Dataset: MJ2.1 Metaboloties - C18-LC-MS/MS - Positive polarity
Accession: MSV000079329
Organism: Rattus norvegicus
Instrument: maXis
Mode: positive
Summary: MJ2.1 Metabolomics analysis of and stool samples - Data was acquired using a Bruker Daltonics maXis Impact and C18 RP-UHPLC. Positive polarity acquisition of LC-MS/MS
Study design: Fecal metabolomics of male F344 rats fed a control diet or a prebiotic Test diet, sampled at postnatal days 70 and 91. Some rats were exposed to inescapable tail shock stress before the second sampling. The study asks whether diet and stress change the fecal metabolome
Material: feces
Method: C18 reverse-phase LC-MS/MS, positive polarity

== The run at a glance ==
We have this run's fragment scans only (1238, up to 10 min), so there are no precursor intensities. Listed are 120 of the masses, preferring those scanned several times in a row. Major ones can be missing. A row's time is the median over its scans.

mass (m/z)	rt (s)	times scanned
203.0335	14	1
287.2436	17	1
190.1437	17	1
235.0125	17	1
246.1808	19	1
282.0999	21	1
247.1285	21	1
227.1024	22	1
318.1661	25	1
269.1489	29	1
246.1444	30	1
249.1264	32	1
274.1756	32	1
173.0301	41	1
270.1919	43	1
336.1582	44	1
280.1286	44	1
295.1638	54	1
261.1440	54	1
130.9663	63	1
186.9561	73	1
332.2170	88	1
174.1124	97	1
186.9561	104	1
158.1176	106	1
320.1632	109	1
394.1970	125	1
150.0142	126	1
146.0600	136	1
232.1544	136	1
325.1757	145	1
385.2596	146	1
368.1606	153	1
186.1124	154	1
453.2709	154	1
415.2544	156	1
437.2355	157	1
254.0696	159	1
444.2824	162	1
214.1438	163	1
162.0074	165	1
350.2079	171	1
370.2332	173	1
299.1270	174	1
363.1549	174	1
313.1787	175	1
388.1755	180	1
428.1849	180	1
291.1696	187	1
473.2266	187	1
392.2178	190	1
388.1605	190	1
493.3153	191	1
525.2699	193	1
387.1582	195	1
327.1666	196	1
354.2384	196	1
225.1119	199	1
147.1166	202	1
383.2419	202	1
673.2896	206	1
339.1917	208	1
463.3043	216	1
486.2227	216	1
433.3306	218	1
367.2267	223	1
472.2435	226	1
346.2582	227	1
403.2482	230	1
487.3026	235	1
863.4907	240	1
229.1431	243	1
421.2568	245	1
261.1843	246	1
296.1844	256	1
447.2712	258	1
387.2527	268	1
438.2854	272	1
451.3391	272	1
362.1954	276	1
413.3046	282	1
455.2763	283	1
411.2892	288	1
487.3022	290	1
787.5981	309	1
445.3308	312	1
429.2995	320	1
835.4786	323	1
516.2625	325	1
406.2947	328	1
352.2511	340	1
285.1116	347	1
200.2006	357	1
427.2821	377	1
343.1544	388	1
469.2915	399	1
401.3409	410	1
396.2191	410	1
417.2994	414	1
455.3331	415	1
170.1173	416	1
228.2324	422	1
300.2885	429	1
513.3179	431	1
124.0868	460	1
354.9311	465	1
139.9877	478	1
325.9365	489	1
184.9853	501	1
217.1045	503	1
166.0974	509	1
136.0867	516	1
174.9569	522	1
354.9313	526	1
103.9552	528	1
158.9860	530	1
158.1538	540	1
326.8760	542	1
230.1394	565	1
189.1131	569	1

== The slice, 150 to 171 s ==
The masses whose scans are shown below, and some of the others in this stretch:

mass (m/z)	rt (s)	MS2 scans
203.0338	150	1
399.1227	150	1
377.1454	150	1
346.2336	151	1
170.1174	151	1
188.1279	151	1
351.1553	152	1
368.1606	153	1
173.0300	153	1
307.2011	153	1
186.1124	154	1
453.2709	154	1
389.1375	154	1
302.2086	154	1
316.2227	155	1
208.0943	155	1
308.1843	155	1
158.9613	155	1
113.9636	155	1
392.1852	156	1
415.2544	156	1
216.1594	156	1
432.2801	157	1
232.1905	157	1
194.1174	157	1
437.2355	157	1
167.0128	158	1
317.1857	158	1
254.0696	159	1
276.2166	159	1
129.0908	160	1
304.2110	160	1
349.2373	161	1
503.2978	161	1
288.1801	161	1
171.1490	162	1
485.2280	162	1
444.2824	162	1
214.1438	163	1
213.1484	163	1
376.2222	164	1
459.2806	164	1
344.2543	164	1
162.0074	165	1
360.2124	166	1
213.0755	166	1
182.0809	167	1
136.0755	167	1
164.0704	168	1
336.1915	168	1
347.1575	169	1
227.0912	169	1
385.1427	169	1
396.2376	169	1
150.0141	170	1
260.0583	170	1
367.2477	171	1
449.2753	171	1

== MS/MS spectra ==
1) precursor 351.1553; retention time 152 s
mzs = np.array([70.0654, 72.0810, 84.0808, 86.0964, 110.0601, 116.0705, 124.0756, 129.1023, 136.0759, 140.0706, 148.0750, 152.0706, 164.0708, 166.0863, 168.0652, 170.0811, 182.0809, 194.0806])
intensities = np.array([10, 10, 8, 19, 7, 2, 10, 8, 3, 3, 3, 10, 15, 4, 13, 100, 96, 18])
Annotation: Small ions: 170.0811 C8H12NO3+, 124.0756 C7H10NO+, 86.0964 C5H12N+, 72.0810 C4H10N+, 70.0654 C4H8N+. Formula candidates: C17H23N2O6+, score 0.31.

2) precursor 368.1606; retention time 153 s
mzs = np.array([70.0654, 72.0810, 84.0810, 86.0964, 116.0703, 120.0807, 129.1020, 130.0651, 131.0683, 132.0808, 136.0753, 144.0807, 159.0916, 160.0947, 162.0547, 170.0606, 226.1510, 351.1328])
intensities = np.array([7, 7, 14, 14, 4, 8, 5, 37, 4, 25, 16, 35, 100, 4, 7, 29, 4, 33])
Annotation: Likely Tryptophyltyrosine, NC(Cc1c[nH]c2ccccc12)C(=O)NC(Cc1ccc(O)cc1)C(=O)O or a close isomer (C20H21N3O4, [M+H]+). (p = 0.71) Likely class: Carboxylic acids and derivatives.

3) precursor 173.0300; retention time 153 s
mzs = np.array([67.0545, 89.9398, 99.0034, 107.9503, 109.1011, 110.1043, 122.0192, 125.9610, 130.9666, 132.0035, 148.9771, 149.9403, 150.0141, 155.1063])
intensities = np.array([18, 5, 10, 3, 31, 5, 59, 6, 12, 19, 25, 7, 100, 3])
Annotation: Reads as inorganic or metal-containing ion. A better scan would help confirm this. (p = 0.78)

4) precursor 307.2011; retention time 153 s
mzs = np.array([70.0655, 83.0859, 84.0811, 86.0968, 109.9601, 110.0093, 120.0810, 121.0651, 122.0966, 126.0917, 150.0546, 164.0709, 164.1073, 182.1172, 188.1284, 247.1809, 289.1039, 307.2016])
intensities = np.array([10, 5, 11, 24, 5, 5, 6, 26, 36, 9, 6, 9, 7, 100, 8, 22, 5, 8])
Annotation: Mass differences fit C2H4O2 to 247.1809. Likely formula C17H26N2O3 ([M+H]+, ion C17H27N2O3+). A better scan would help confirm this. (p = 0.75)

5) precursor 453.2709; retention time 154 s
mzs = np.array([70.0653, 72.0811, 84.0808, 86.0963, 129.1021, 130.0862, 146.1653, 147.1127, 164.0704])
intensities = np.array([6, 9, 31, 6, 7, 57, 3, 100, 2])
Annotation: Best ion formula, uncertain: C22H37N4O6+. This ion alone may not settle the call. (p = 0.81)

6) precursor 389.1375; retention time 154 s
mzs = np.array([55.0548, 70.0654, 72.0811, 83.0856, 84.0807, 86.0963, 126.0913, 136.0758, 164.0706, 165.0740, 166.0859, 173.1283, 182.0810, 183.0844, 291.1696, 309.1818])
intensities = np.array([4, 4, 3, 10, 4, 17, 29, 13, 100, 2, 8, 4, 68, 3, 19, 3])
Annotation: Small ions: 136.0758 C8H10NO+, 126.0913 C7H12NO+, 86.0963 C5H12N+, 83.0856 C6H11+. Formula candidates: C16H25N2O7S+, score 0.61. If right, neutral C16H24N2O7S, [M+H]+.

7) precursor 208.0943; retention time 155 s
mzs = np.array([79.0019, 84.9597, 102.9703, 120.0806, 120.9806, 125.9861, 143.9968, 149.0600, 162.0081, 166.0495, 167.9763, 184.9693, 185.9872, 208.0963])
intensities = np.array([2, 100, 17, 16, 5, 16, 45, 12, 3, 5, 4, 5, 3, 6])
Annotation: The ion is C9H15NNaO3+. This ion alone may not settle the call. Much of the strong signal is not assigned to this ion.

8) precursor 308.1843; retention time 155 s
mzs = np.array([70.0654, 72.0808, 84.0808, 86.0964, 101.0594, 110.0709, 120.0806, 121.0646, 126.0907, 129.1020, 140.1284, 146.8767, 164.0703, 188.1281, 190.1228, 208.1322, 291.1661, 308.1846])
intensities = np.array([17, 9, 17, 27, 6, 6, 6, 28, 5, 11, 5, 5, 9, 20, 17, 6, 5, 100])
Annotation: Best ion formula, uncertain: C17H26NO4+. A better scan would help confirm this. (p = 0.70)

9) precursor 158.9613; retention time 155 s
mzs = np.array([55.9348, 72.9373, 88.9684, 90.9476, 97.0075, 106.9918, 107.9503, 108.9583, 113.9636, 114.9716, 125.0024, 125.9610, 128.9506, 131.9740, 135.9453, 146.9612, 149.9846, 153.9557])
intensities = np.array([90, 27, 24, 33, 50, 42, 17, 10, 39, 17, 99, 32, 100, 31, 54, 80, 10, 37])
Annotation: Reads as salt cluster ion. (p = 0.80)

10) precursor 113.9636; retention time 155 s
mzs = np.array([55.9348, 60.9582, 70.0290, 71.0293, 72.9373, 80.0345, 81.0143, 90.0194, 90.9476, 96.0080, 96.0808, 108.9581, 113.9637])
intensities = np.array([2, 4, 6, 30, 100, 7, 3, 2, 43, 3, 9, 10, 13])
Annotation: Reads as iron adduct ion (FeC2H4NO+). (p = 0.97)

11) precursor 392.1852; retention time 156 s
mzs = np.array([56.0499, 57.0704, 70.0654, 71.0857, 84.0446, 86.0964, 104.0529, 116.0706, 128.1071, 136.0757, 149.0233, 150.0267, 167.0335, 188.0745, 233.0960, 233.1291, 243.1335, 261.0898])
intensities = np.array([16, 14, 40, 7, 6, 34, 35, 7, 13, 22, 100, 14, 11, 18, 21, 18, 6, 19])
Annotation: Likely formula C16H29N3O6S ([M+H]+, ion C16H30N3O6S+). (p = 0.78)

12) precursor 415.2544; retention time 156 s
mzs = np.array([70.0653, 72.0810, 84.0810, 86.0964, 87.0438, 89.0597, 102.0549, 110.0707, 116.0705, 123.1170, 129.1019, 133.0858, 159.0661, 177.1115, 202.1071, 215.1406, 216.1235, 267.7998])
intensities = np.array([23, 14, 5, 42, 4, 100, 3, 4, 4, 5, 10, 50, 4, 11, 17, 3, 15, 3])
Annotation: Small ions: 133.0858 C6H13O3+, 89.0597 C4H9O2+, 86.0964 C5H12N+, 72.0810 C4H10N+, 70.0653 C4H8N+. Formula candidates: C19H35N4O6+, score 0.29.

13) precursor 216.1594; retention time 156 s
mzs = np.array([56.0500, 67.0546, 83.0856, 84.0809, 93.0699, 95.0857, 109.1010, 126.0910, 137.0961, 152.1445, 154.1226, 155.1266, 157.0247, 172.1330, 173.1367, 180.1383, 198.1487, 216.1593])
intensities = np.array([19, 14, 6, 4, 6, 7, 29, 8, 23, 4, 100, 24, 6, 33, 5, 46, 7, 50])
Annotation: Likely formula C11H21NO3 ([M+H]+, ion C11H22NO3+). (p = 0.73)

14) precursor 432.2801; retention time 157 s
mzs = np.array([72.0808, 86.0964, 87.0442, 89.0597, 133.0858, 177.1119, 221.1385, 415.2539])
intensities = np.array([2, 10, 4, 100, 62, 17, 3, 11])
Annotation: Mass differences fit NH3 to 415.2539. Likely Nonaethylene glycol, OCCOCCOCCOCCOCCOCCOCCOCCOCCO (C18H38O10, [M+NH4]+). (p = 0.76). Likely class: Organooxygen compounds.
Candidates for C18H38O10 [M+NH4]+, with the chance of each: Nonaethylene glycol, OCCOCCOCCOCCOCCOCCOCCOCCOCCO 0.76; something else 0.24

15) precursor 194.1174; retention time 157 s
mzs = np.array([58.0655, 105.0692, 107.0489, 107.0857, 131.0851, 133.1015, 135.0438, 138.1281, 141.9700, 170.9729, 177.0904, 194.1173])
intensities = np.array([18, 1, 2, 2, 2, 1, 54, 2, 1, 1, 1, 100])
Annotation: Mass differences fit C3H9N to 135.0438. Tentatively (4-carboxyphenyl)methyl-trimethylazanium, C[N+](C)(C)Cc1ccc(C(=O)O)cc1 (C11H16NO2, [M]+). (p = 0.56).
Candidates for C11H16NO2 [M]+, with the chance of each: (4-carboxyphenyl)methyl-trimethylazanium, C[N+](C)(C)Cc1ccc(C(=O)O)cc1 0.56; (3-carboxyphenyl)methyl-trimethylazanium, C[N+](C)(C)Cc1cccc(C(=O)O)c1 0.06; something else 0.38

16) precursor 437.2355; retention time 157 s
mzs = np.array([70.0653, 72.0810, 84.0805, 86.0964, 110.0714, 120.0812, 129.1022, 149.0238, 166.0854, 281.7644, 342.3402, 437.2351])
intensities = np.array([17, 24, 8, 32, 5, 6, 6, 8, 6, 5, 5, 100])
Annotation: Comes out with scan 14, and the two masses fit one molecule, C18H38O10, as [M+NH4]+ there and [M+Na]+ here. Going by this scan only: Small ions: 120.0812 C8H10N+, 86.0964 C5H12N+, 84.0805 C5H10N+, 72.0810 C4H10N+, 70.0653 C4H8N+.

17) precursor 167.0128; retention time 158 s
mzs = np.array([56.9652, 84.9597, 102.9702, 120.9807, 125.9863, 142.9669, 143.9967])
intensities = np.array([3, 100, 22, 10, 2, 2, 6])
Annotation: Reads as inorganic or metal-containing ion. (p = 0.80)

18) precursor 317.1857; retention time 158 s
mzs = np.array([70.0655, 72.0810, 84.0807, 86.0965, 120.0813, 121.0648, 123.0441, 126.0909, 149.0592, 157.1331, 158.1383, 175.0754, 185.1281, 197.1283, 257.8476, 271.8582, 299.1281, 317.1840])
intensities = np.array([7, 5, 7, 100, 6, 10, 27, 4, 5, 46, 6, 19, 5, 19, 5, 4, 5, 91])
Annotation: Small ions: 123.0441 C7H7O2+, 121.0648 C8H9O+, 86.0965 C5H12N+, 84.0807 C5H10N+, 70.0655 C4H8N+. Formula candidates: C18H25N2O3+, score 0.67. If right, neutral C18H24N2O3, [M+H]+.

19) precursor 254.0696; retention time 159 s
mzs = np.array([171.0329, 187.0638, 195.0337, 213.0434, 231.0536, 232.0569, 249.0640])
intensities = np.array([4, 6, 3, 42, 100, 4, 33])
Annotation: Reads as metal adduct ion. (p = 0.73)

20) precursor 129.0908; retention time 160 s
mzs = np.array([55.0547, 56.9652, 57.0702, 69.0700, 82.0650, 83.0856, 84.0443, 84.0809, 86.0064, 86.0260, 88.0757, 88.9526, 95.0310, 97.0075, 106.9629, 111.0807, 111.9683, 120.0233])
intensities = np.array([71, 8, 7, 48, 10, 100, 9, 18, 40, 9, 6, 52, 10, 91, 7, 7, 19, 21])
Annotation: Mass differences fit CH2O2 to 83.0856, C2H4O2 to 69.0700. Small ions: 84.0809 C5H10N+, 83.0856 C6H11+, 82.0650 C5H8N+, 69.0700 C5H9+, 55.0547 C4H7+.

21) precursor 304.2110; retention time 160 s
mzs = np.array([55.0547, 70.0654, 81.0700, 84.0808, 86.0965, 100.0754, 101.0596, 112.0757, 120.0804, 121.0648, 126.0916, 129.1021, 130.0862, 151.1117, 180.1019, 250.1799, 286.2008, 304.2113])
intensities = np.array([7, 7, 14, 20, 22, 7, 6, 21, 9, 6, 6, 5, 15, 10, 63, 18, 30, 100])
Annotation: Mass differences fit H2O to 286.2008, 3 H2O to 250.1799. Likely formula C15H29NO5 ([M+H]+, ion C15H30NO5+). (p = 0.95)

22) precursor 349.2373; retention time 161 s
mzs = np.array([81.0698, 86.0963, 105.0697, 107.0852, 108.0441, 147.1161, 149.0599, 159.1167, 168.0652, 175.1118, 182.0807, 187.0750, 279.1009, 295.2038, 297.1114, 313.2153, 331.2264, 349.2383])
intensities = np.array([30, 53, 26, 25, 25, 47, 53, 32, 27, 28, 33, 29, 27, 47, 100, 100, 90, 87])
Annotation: Mass differences fit H2O to 331.2264, 2 H2O to 313.2153. Small ions: 159.1167 C12H15+, 147.1161 C11H15+, 105.0697 C8H9+, 86.0963 C5H12N+, 81.0698 C6H9+.

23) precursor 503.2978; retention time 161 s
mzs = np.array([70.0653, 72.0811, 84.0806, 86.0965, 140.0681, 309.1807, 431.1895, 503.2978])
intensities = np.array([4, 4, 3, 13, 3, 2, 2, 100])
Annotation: Small ions: 86.0965 C5H12N+, 84.0806 C5H10N+, 72.0811 C4H10N+, 70.0653 C4H8N+.

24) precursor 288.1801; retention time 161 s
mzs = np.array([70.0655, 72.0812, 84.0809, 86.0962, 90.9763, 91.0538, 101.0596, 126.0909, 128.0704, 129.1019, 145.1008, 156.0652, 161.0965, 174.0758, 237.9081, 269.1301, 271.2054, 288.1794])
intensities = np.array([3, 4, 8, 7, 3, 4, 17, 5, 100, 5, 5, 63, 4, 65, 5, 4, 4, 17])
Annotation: Likely formula C14H25NO5 ([M+H]+, ion C14H26NO5+). (p = 0.81).
Candidates for C14H25NO5 [M+H]+, with the chance of each: CC(C)(C)OC(=O)N1CCCC(C(=O)OCCCO)C1 (in silico) 0.12; O=C(OCCCCCCCO)C1CCCN(C(=O)O)C1 (in silico) 0.04; something else 0.84

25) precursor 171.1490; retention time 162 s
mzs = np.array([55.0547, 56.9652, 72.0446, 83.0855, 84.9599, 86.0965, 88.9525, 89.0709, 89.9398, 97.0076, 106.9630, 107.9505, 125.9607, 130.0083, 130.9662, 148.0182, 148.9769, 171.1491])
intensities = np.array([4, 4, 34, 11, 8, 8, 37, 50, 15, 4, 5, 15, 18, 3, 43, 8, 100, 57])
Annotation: Best ion formula, uncertain: C9H19N2O+. Much of the strong signal is not assigned to this ion.

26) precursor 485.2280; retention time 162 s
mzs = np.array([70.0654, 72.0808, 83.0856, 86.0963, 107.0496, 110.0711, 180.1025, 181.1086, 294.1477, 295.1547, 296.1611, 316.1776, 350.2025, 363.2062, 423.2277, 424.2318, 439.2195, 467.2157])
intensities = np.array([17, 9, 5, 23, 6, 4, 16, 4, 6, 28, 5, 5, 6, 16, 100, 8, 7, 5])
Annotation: Best ion formula, uncertain: C26H33N2O7+. (p = 0.50)

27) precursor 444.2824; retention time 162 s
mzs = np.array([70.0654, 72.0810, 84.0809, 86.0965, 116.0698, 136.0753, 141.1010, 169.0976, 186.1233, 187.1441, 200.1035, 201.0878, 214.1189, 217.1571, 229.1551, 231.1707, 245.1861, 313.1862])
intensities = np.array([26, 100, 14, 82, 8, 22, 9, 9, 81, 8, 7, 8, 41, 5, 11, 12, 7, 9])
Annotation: Likely formula C20H37N5O6 ([M+H]+, ion C20H38N5O6+). (p = 0.97)

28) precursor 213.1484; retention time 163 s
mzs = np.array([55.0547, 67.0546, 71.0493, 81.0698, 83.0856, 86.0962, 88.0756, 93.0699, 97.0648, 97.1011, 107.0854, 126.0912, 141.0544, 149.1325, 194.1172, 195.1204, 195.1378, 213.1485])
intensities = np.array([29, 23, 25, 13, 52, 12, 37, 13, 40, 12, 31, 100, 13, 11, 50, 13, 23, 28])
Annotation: Mass differences fit H2O to 195.1378, CH2O2 + H2O to 149.1325. Small ions: 107.0854 C8H11+, 97.0648 C6H9O+, 83.0856 C6H11+, 71.0493 C4H7O+, 55.0547 C4H7+.

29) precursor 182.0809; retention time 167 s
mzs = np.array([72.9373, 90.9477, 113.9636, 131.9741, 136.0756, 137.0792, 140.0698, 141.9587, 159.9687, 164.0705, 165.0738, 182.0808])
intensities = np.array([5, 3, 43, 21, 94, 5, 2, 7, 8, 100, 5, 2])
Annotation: Likely formula C9H11NO3 ([M+H]+, ion C9H12NO3+). (p = 0.90)

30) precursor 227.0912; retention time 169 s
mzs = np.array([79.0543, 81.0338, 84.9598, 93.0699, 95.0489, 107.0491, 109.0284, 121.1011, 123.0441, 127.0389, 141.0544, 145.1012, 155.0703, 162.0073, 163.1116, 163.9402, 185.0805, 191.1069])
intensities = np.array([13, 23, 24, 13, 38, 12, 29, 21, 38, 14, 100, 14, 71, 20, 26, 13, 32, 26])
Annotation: The ion is C11H15O5+. (p = 0.98)

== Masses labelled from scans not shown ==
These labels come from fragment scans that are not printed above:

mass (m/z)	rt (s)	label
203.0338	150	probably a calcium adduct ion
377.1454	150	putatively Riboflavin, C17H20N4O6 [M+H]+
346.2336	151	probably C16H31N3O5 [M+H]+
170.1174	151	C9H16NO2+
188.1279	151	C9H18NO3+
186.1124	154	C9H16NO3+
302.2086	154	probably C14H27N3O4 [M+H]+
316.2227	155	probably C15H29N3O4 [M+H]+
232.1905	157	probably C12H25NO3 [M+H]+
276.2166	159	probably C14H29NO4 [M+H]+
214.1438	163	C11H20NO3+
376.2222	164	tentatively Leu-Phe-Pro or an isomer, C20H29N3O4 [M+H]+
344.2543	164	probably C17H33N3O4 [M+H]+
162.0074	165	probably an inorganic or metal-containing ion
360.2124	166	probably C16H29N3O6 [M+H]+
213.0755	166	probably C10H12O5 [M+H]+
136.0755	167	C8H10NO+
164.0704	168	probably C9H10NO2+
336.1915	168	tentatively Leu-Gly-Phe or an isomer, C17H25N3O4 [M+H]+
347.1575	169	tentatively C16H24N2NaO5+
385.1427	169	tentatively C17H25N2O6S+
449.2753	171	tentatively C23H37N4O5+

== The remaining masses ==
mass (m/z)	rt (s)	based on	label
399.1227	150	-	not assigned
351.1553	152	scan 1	not assigned
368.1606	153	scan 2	likely Tryptophyltyrosine or an isomer, C20H21N3O4 [M+H]+
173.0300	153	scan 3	probably an inorganic or metal-containing ion
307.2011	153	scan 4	probably C17H26N2O3 [M+H]+
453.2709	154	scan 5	tentatively C22H37N4O6+
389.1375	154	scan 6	not assigned
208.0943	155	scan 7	probably C9H15NNaO3+ (the spectrum may be mixed)
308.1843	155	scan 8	tentatively C17H26NO4+
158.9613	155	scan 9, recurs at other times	probably a salt cluster ion (perhaps background, or a peak's tail)
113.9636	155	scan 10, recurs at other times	probably an iron adduct ion (perhaps background, or a peak's tail)
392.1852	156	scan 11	probably C16H29N3O6S [M+H]+
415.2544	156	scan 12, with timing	probably [M+H]+ of the molecule that gives 432.2801 (likely Nonaethylene glycol), usually a lab contaminant
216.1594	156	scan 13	probably C11H21NO3 [M+H]+
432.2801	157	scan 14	likely Nonaethylene glycol, C18H38O10 [M+NH4]+, usually a lab contaminant
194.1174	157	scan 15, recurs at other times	tentatively (4-carboxyphenyl)methyl-trimethylazanium, C11H16NO2 [M]+, usually a lab contaminant (perhaps background, or a peak's tail)
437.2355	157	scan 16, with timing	probably [M+Na]+ of the molecule that gives 432.2801 (likely Nonaethylene glycol), usually a lab contaminant
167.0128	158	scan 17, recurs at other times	probably an inorganic or metal-containing ion (perhaps background, or a peak's tail)
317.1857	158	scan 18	not assigned
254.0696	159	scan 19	probably a metal adduct ion
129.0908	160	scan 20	not assigned
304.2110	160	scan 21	probably C15H29NO5 [M+H]+
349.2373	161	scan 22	not assigned
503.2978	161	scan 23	not assigned
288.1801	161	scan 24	probably C14H25NO5 [M+H]+
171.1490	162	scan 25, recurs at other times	tentatively C9H19N2O+ (the spectrum may be mixed) (perhaps background, or a peak's tail)
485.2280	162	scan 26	tentatively C26H33N2O7+
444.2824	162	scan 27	probably C20H37N5O6 [M+H]+
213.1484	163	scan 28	not assigned
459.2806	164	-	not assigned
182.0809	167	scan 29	probably C9H11NO3 [M+H]+
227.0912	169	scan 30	C11H15O5+
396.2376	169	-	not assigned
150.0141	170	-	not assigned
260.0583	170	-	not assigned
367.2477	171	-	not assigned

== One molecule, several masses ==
- At 157 s, 3 masses probably come from one molecule, likely Nonaethylene glycol (C18H38O10), usually a lab contaminant: 432.2801 [M+NH4]+, 415.2544 [M+H]+ and 437.2355 [M+Na]+.